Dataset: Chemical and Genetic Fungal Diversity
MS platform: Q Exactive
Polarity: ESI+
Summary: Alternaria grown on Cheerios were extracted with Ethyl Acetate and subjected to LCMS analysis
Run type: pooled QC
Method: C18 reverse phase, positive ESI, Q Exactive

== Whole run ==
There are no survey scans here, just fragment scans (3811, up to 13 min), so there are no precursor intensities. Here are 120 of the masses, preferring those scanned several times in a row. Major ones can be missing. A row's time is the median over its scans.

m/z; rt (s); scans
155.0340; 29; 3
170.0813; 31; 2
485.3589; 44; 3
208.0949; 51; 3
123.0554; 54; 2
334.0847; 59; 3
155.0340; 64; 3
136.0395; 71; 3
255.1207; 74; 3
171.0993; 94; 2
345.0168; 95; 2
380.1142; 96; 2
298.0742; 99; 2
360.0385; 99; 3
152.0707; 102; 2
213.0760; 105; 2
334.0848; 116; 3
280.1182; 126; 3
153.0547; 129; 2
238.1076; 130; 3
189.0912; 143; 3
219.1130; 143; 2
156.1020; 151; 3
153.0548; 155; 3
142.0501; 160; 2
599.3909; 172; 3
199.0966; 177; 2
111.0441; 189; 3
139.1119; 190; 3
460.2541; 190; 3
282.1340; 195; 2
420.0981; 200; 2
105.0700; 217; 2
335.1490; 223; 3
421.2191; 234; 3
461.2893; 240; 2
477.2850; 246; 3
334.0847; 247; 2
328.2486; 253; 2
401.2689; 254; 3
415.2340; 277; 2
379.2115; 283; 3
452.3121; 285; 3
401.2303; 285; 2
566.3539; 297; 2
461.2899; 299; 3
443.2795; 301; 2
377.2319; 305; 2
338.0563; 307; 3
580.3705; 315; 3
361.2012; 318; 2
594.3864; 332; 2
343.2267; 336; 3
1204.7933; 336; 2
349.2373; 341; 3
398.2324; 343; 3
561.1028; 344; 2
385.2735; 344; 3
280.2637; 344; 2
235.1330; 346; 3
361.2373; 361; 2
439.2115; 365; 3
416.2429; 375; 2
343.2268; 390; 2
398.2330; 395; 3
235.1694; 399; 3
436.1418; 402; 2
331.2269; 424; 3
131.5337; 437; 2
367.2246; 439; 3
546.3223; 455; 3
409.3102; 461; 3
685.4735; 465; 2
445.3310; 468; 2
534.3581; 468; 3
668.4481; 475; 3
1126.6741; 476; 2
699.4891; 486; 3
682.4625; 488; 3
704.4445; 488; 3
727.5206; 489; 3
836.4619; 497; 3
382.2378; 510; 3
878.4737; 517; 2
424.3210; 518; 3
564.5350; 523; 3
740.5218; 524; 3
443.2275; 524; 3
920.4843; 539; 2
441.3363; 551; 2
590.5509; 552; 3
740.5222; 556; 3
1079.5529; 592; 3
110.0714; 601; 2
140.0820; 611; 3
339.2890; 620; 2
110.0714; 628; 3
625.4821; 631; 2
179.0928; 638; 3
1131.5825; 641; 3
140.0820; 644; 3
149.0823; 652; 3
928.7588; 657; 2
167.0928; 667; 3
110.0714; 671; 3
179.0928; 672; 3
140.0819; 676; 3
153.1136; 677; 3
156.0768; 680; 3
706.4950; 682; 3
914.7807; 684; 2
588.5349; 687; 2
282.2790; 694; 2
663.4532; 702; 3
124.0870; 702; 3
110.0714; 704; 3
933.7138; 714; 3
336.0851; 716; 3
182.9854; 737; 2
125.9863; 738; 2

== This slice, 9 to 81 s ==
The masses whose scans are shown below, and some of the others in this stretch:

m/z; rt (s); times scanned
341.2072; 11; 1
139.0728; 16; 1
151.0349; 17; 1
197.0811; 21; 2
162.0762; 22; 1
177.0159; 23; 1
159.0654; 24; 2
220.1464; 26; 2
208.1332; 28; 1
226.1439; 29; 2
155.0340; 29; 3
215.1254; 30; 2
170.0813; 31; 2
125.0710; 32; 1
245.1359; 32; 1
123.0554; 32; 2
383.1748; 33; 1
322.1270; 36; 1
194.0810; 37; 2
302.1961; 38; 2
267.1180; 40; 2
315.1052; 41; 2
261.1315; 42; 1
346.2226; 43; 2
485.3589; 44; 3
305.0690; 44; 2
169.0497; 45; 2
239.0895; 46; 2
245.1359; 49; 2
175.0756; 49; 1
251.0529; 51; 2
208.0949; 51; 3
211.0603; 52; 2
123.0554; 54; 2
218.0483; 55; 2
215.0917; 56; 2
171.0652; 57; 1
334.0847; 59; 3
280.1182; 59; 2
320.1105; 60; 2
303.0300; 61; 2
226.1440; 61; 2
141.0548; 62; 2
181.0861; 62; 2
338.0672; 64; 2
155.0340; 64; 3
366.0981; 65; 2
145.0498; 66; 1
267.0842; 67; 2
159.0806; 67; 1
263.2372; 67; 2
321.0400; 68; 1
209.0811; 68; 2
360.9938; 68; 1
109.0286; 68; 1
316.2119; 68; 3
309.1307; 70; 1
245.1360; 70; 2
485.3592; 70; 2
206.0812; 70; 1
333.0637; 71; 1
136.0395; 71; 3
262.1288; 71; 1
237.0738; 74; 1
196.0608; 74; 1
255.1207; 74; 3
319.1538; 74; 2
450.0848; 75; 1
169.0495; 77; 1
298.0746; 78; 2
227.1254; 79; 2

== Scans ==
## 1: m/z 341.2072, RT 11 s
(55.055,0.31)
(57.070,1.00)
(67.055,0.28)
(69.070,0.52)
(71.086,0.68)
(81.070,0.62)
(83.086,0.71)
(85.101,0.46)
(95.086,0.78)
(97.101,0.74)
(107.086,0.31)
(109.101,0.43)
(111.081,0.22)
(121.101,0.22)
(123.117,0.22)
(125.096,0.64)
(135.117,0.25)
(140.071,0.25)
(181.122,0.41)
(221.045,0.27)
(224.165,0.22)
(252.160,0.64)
Candidate ion formulas, none certain: C17H29N2O5+, score 0.72. Under C17H29N2O5+: fragments: 252.160 C14H22NO3+, 224.165 C13H22NO2+, 181.122 C11H17O2+, 140.071 C7H10NO2+, 135.117 C10H15+, 125.096 C8H13O+, 123.117 C9H15+, 121.101 C9H13+, 111.081 C7H11O+, 109.101 C8H13+, 107.086 C8H11+, 97.101 C7H13+, 95.086 C7H11+, 85.101 C6H13+, 83.086 C6H11+, 81.070 C6H9+, 71.086 C5H11+, 69.070 C5H9+, 67.055 C5H7+, 57.070 C4H9+, 55.055 C4H7+.

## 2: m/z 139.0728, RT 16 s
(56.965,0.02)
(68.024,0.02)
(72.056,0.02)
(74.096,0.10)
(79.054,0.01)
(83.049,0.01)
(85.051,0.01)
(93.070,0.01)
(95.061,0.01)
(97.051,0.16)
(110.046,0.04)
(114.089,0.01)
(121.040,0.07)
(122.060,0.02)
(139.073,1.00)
Ion formula C4H7N6+; adduct and structure open. Possibly formed in the source. (p = 0.97)

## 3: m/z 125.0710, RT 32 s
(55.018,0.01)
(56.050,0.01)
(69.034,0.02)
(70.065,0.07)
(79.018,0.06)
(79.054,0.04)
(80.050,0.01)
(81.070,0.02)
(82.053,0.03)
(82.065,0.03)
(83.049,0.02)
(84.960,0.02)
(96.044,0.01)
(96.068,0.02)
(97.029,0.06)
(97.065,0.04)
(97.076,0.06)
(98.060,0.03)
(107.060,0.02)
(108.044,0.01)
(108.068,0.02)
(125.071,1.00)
C6H9N2O+; most likely C6H8N2O as [M+H]+. No structure assigned. (p = 0.80).
Assigned peaks:
125.071: C6H9N2O+ (precursor)
108.068: C6H8N2+•
108.044: C6H6NO+ (NH3 lost)
107.060: C6H7N2+ (H2O lost)
98.060: C5H8NO+ (HCN lost)
97.076: C5H9N2+ (CO lost)
96.044: C5H6NO+ (CH3N lost)
83.049: C5H7O+ (CH2N2 lost)
82.065: C5H8N+ (HNCO lost)
80.050: C5H6N+ (CH3NO lost)
79.018: C5H3O+ (CH6N2 lost)
70.065: C4H8N+ (C2HNO lost)
69.034: C4H5O+ (C2H4N2 lost)
56.050: C3H6N+ (C3H3NO lost)
55.018: C3H3O+ (C3H6N2 lost)

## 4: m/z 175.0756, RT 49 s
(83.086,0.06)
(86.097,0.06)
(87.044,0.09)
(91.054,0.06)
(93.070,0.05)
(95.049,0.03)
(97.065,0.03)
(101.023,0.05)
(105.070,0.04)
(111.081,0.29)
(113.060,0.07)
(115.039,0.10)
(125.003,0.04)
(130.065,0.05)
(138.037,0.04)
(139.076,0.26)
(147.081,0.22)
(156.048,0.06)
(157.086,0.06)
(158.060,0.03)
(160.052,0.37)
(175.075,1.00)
Losses from the precursor: CO to 147.081. Small ions: 130.065 C9H8N+, 111.081 C7H11O+, 105.070 C8H9+, 97.065 C6H9O+, 95.049 C6H7O+, 93.070 C7H9+, 91.054 C7H7+, 86.097 C5H12N+. Commonly read as 91.054 (benzyl or tropylium), 86.097 (leucine or isoleucine immonium), though other structures fit.

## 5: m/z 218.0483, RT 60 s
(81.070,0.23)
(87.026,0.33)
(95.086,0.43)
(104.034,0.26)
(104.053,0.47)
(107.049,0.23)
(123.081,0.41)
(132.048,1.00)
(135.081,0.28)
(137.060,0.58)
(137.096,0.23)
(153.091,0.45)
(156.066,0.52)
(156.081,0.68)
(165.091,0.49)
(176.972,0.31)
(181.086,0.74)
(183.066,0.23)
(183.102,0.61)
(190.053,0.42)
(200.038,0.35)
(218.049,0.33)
Ion formula probably C8H12NO4S+. This scan alone may not settle the call. (p = 0.71).
Assigned peaks:
218.049: C8H12NO4S+ (precursor)
200.038: C8H10NO3S+ (H2O lost)
190.053: C7H12NO3S+ (CO lost)
156.066: C7H10NO3+ (CH2OS lost)
137.060: C8H9O2+ (H3NO2S lost)
132.048: C5H10NOS+ (C3H2O3 lost)
123.081: C8H11O+ (HNO3S lost)
107.049: C7H7O+ (CH5NO3S lost)
104.053: C4H10NS+ (C4H2O4 lost)
104.034: C3H6NO3+ (C5H6OS lost)
95.086: C7H11+ (CHNO4S lost)
87.026: C4H7S+ (C4H5NO4 lost)
81.070: C6H9+ (C2H3NO4S lost)

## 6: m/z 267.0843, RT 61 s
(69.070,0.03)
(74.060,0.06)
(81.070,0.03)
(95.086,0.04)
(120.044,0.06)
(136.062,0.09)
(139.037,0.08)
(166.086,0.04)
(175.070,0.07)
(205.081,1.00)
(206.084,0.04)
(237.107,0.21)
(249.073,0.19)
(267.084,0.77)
C11H16NaO6+; most likely C11H16O6 as [M+Na]+. No structure assigned. Some main peaks are unassigned, so the spectrum may be mixed.

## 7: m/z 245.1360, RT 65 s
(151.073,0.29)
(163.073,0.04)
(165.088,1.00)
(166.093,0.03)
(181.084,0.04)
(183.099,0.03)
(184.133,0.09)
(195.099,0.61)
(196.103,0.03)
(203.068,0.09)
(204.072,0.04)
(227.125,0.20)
Ion formula probably C8H17N6O3+. (p = 0.70).
Assigned peaks:
227.125: C8H15N6O2+ (H2O lost)
195.099: C7H11N6O+
165.088: C6H9N6+

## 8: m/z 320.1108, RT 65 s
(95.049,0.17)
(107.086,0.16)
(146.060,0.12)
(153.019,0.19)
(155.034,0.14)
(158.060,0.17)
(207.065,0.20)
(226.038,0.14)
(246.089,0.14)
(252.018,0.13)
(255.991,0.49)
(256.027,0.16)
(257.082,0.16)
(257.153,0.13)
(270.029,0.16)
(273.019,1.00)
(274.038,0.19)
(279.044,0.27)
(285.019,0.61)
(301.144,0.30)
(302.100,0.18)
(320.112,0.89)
Probably not a sample metabolite as such: iron adduct ion, FeC13H28O3S+. (p = 0.62)

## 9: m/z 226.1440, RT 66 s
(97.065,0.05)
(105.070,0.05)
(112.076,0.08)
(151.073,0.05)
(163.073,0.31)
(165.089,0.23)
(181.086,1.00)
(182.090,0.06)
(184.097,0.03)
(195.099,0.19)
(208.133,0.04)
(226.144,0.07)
Ion formula probably C12H20NO3+. (p = 0.71).
Assigned peaks:
226.144: C12H20NO3+ (precursor)
208.133: C12H18NO2+ (H2O lost)
181.086: C10H13O3+ (C2H7N lost)
112.076: C6H10NO+ (C6H10O2 lost)
105.070: C8H9+ (C4H11NO3 lost)
97.065: C6H9O+ (C6H11NO2 lost)

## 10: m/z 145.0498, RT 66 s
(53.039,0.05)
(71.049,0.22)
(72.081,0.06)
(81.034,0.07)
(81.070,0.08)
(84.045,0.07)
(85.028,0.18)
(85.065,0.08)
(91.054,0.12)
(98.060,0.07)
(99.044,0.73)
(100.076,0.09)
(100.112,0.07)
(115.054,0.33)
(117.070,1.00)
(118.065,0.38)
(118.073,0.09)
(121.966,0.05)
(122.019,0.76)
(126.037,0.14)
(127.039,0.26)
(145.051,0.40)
Ion formula C6H9O4+; adduct and structure open.

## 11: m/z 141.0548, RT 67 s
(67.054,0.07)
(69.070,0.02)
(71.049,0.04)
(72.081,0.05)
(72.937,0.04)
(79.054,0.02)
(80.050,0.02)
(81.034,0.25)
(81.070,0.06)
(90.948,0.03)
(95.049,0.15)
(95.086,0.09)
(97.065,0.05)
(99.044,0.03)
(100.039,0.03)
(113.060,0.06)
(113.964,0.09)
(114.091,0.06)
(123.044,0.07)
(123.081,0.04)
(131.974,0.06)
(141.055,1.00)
Ion formula probably C7H9O3+. (p = 0.90).
Assigned peaks:
141.055: C7H9O3+ (precursor)
123.044: C7H7O2+ (H2O lost)
113.060: C6H9O2+ (CO lost)
99.044: C5H7O2+ (C2H2O lost)
97.065: C6H9O+ (CO2 lost)
95.049: C6H7O+ (CH2O2 lost)
81.034: C5H5O+ (C2H4O2 lost)
79.054: C6H7+ (CH2O3 lost)
71.049: C4H7O+ (C3H2O2 lost)
69.070: C5H9+ (C2O3 lost)
67.054: C5H7+ (C2H2O3 lost)

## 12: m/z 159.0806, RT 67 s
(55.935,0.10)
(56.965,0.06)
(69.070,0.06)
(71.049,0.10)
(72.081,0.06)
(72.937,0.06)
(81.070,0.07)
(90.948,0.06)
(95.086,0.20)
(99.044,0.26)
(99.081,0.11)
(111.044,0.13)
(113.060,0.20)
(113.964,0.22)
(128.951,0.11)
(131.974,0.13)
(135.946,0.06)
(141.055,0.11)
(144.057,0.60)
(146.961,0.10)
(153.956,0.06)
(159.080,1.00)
C11H11O+; most likely C11H10O as [M+H]+. No structure assigned.

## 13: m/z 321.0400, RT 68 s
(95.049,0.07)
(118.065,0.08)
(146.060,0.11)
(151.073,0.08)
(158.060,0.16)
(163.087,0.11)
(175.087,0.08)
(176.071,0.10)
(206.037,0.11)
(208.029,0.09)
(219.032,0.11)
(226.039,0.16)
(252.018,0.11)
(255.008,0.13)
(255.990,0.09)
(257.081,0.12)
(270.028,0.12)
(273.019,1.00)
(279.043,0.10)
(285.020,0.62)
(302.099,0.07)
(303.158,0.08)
Tentatively NC(=O)c1ccc(C(O)C(CO)NC(=O)C(Cl)Cl)cc1 or a related isomer (C12H14Cl2N2O4, [M+H]+). (p = 0.51).
Structure candidates for C12H14Cl2N2O4 [M+H]+, most likely first:
NC(=O)c1ccc(C(O)C(CO)NC(=O)C(Cl)Cl)cc1: 0.36
O=CNc1ccc(C(O)C(CO)NC(=O)C(Cl)Cl)cc1 (in silico): 0.03
something else: 0.61
Assigned peaks:
285.020: C12H11Cl2N2O2+ (2 H2O lost)
279.043: C11H15Cl2NO3+•
273.019: C11H11Cl2N2O2+ (CH4O2 lost)
255.008: C11H9Cl2N2O+
252.018: C9H12Cl2NO3+ (C3H3NO lost)
219.032: C11H8ClN2O+
208.029: C8H12Cl2NO+ (C4H3NO3 lost)
206.037: C11H9ClNO+
176.071: C10H10NO2+ (C2H5Cl2NO2 lost)
175.087: C10H11N2O+ (C2H4Cl2O3 lost)
163.087: C9H11N2O+ (C3H4Cl2O3 lost)
158.060: C10H8NO+
146.060: C9H8NO+ (C3H7Cl2NO3 lost)
118.065: C8H8N+
95.049: C6H7O+

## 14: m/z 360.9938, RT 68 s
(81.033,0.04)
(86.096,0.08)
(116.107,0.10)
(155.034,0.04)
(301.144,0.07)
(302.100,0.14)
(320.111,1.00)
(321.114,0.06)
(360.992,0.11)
Small ions: 116.107 C6H14NO+, 86.096 C5H12N+.

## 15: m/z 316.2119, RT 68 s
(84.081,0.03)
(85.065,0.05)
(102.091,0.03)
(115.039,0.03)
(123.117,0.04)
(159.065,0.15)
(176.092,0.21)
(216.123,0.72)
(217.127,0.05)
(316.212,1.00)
[M+H]+ of C16H29NO5; best candidate, uncertain: COC(=O)CCC(=O)OCCN1C(C)(C)CC(O)CC1(C)C. (p = 0.66).
Structure candidates for C16H29NO5 [M+H]+, most likely first:
COC(=O)CCC(=O)OCCN1C(C)(C)CC(O)CC1(C)C: 0.66
C=C(CC(=O)OC)OOCCN1C(C)(C)CC(O)CC1(C)C: 0.06
COC(=O)CCC(=O)OCCN1C(C)(C)CCC(O)C1(C)C: 0.03
something else: 0.25
Assigned peaks:
316.212: C16H30NO5+ (precursor)
216.123: C10H18NO4+ (C6H12O lost)
176.092: C7H14NO4+ (C9H16O lost)
159.065: C7H11O4+ (C9H19NO lost)
123.117: C9H15+ (C7H15NO5 lost)
115.039: C5H7O3+
102.091: C5H12NO+
85.065: C5H9O+

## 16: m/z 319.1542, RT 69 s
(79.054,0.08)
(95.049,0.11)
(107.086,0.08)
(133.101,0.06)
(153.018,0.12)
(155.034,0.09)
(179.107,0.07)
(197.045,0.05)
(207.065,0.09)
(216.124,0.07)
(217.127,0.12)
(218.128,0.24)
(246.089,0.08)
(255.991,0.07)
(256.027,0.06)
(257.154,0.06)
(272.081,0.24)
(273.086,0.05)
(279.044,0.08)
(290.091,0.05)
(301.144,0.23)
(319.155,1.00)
C18H23O5+; most likely C18H22O5 as [M+H]+. No structure assigned. This scan alone may not settle the call. (p = 0.86).
Assigned peaks:
319.155: C18H23O5+ (precursor)
301.144: C18H21O4+ (H2O lost)
257.154: C17H21O2+ (CH2O3 lost)
246.089: C14H14O4+•
207.065: C11H11O4+ (C7H12O lost)
197.045: C9H9O5+ (C9H14 lost)
179.107: C11H15O2+ (C7H8O3 lost)
155.034: C7H7O4+ (C11H16O lost)
153.018: C7H5O4+ (C11H18O lost)
133.101: C10H13+ (C8H10O5 lost)
107.086: C8H11+
95.049: C6H7O+
79.054: C6H7+

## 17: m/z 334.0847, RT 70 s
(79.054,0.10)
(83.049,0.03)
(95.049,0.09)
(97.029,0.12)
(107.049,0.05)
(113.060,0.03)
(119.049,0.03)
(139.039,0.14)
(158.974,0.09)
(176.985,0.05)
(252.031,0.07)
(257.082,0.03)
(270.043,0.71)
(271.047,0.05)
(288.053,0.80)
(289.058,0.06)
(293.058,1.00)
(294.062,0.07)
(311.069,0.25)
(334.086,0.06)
Small ions: 139.039 C7H7O3+, 97.029 C5H5O2+, 95.049 C6H7O+, 79.054 C6H7+.

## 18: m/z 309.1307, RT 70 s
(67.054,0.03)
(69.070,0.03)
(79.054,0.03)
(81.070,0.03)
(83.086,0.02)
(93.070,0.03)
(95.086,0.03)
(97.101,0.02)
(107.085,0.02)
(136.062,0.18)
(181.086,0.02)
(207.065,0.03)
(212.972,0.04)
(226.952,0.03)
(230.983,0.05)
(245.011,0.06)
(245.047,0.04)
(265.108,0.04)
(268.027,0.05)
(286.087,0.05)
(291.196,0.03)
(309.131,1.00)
Ion formula probably C14H22NaO6+. This scan alone may not settle the call.

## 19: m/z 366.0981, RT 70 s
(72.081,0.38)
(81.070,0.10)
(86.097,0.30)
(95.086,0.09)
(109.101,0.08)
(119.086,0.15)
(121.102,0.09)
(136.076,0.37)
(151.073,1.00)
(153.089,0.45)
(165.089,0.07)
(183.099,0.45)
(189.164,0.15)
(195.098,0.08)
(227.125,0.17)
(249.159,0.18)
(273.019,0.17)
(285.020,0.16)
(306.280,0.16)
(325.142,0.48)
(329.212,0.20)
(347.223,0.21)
Small ions: 136.076 C8H10NO+, 121.102 C9H13+, 119.086 C9H11+, 109.101 C8H13+, 95.086 C7H11+, 86.097 C5H12N+, 81.070 C6H9+, 72.081 C4H10N+. Commonly read as 136.076 (tyrosine immonium), 86.097 (leucine or isoleucine immonium), though other structures fit.

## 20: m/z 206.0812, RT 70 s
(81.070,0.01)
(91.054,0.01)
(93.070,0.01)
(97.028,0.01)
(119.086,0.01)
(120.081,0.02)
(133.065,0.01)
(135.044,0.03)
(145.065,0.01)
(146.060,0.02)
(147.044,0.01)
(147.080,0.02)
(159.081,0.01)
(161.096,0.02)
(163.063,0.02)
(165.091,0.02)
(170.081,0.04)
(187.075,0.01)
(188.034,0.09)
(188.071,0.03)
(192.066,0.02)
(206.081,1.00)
Ion formula C11H12NO3+; adduct and structure open. (p = 0.99).
Assigned peaks:
206.081: C11H12NO3+ (precursor)
192.066: C10H10NO3+ (CH2 lost)
188.071: C11H10NO2+ (H2O lost)
163.063: C9H9NO2+•
147.080: C10H11O+ (CHNO2 lost)
147.044: C9H7O2+ (C2H5NO lost)
146.060: C9H8NO+ (C2H4O2 lost)
145.065: C10H9O+ (CH3NO2 lost)
135.044: C8H7O2+ (C3H5NO lost)
133.065: C9H9O+ (C2H3NO2 lost)
120.081: C8H10N+ (C3H2O3 lost)
119.086: C9H11+ (C2HNO3 lost)
97.028: C5H5O2+ (C6H7NO lost)
93.070: C7H9+ (C4H3NO3 lost)
91.054: C7H7+ (C4H5NO3 lost)
81.070: C6H9+ (C5H3NO3 lost)

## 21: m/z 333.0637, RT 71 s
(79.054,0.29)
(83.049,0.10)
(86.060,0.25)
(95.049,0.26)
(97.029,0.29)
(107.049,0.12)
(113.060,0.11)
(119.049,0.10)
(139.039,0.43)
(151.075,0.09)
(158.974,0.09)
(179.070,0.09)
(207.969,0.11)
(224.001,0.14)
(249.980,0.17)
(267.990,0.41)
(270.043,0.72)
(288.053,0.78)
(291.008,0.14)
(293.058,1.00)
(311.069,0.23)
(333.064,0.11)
Small ions: 139.039 C7H7O3+, 113.060 C6H9O2+, 107.049 C7H7O+, 97.029 C5H5O2+, 95.049 C6H7O+, 86.060 C4H8NO+, 83.049 C5H7O+, 79.054 C6H7+.

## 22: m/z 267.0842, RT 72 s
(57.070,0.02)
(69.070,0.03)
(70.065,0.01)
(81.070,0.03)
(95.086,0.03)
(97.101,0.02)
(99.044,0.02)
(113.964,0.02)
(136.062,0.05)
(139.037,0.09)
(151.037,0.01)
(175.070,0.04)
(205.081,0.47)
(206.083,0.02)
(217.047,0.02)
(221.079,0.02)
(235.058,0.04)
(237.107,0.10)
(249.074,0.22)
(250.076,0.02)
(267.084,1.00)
C11H16NaO6+; most likely C11H16O6 as [M+Na]+. No structure assigned.

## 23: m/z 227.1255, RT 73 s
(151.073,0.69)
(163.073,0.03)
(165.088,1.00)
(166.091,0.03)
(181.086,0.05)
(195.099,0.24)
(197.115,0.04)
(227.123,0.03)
Candidate ion formulas, none certain: C10H20NaO4+, score 0.19. Losses from the precursor: CH4O to 195.099.

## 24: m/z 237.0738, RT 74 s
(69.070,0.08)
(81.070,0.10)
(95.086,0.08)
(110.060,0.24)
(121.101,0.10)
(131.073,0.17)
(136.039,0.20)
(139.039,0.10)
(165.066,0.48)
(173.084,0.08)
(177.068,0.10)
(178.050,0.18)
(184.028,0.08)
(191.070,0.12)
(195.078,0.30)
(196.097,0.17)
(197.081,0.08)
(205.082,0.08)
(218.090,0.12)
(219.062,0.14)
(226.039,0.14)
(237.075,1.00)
Ion formula probably C10H14NaO5+. This scan alone may not settle the call. Some main peaks are unassigned, so the spectrum may be mixed.

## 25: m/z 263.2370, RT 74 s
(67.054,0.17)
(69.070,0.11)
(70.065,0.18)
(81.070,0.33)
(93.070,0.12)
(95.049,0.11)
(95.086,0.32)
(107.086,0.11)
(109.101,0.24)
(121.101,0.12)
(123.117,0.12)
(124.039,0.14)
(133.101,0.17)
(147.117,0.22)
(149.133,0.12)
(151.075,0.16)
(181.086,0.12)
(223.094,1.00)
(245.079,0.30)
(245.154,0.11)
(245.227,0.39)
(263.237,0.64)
Losses from the precursor: H2O to 245.227. Small ions: 149.133 C11H17+, 147.117 C11H15+, 133.101 C10H13+, 123.117 C9H15+, 121.101 C9H13+, 109.101 C8H13+, 107.086 C8H11+, 95.086 C7H11+, 95.049 C6H7O+, 93.070 C7H9+, 81.070 C6H9+, 69.070 C5H9+, 67.054 C5H7+.

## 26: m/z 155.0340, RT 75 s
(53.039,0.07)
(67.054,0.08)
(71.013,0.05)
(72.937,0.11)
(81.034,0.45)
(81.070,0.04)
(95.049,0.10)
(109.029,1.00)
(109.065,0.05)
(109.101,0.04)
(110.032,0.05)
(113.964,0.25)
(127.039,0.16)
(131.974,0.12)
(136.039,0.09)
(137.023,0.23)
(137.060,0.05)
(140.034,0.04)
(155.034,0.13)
C7H7O4+; most likely C7H6O4 as [M+H]+. No structure assigned. (p = 0.87).
Assigned peaks:
155.034: C7H7O4+ (precursor)
137.023: C7H5O3+ (H2O lost)
127.039: C6H7O3+ (CO lost)
109.029: C6H5O2+ (CH2O2 lost)
81.034: C5H5O+ (C2H2O3 lost)
71.013: C3H3O2+ (C4H4O2 lost)
67.054: C5H7+ (C2O4 lost)
53.039: C4H5+ (C3H2O4 lost)

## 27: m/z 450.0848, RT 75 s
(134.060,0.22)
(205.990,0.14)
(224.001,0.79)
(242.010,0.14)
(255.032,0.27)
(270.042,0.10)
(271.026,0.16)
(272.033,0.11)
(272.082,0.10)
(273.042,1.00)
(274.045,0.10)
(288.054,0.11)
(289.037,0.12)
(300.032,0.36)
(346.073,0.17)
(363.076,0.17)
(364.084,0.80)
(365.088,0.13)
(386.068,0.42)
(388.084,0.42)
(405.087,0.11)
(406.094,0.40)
Losses from the precursor: CH2O2 + H2O to 386.068, C3H2O3 to 364.084.

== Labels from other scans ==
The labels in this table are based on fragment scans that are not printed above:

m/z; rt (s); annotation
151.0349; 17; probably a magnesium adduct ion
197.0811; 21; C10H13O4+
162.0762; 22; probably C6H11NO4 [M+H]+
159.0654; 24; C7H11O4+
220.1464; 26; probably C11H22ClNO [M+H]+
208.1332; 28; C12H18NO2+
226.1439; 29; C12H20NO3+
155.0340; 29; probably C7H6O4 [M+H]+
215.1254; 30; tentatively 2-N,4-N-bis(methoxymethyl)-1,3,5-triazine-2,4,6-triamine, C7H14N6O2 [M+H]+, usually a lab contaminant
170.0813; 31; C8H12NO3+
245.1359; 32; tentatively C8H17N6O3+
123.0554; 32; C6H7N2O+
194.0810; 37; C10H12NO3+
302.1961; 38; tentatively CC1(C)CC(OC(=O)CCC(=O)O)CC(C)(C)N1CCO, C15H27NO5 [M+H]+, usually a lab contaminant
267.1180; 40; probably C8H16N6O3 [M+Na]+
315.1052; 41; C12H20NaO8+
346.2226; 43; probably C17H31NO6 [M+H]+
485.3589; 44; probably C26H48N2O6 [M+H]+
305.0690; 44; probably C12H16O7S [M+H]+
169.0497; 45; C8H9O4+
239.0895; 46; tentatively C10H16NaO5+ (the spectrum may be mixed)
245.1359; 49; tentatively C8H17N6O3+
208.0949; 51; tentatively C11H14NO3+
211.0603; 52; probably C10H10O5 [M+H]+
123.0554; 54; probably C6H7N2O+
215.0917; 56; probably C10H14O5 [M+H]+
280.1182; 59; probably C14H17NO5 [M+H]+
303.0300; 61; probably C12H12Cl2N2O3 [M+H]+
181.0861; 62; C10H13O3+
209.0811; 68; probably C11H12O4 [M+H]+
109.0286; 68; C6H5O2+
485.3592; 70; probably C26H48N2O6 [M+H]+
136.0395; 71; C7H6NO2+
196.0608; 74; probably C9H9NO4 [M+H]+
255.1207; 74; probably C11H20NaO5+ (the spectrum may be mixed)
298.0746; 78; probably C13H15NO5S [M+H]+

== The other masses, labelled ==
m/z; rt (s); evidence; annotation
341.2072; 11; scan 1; unknown
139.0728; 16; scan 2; C4H7N6+
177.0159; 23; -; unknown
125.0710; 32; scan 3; probably C6H8N2O [M+H]+
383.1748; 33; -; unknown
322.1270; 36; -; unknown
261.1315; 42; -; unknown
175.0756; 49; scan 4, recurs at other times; unknown (perhaps background, or a peak's tail)
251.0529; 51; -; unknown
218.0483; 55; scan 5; tentatively C8H12NO4S+
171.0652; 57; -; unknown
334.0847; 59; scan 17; unknown
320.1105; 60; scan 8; probably an iron adduct ion
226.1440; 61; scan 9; tentatively C12H20NO3+
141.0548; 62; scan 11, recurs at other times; tentatively C7H9O3+ (perhaps background, or a peak's tail)
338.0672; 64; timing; probably [M+NH4]+ of the molecule that gives 321.0400 (tentatively NC(=O)c1ccc(C(O)C(CO)NC(=O)C(Cl)Cl)cc1 or an isomer)
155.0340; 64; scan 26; probably C7H6O4 [M+H]+
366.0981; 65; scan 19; unknown
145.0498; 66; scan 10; probably C6H9O4+
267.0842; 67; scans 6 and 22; probably C11H16O6 [M+Na]+ (the spectrum may be mixed)
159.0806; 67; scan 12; probably C11H10O [M+H]+
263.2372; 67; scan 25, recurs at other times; unknown (perhaps background, or a peak's tail)
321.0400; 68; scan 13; tentatively NC(=O)c1ccc(C(O)C(CO)NC(=O)C(Cl)Cl)cc1 or an isomer, C12H14Cl2N2O4 [M+H]+
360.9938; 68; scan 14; unknown
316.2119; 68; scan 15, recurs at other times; tentatively COC(=O)CCC(=O)OCCN1C(C)(C)CC(O)CC1(C)C, C16H29NO5 [M+H]+, usually a lab contaminant (perhaps background, or a peak's tail)
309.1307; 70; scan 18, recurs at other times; tentatively C14H22NaO6+ (perhaps background, or a peak's tail)
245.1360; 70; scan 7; tentatively C8H17N6O3+
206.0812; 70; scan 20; C11H12NO3+
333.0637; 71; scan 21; unknown
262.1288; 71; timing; probably [M+NH4]+ of the molecule that gives 267.0842 (C11H16O6)
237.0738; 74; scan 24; tentatively C10H14NaO5+ (the spectrum may be mixed)
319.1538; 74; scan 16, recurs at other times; probably C18H22O5 [M+H]+ (perhaps background, or a peak's tail)
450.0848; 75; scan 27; unknown
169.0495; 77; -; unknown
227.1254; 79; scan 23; unknown

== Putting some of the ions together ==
- At 67 s, 2 masses probably come from one molecule, C11H16O6: 267.0842 [M+Na]+ and 262.1288 [M+NH4]+.
- At 68 s, 2 masses probably come from one molecule, tentatively NC(=O)c1ccc(C(O)C(CO)NC(=O)C(Cl)Cl)cc1 or an isomer (C12H14Cl2N2O4): 321.0400 [M+H]+ and 338.0672 [M+NH4]+.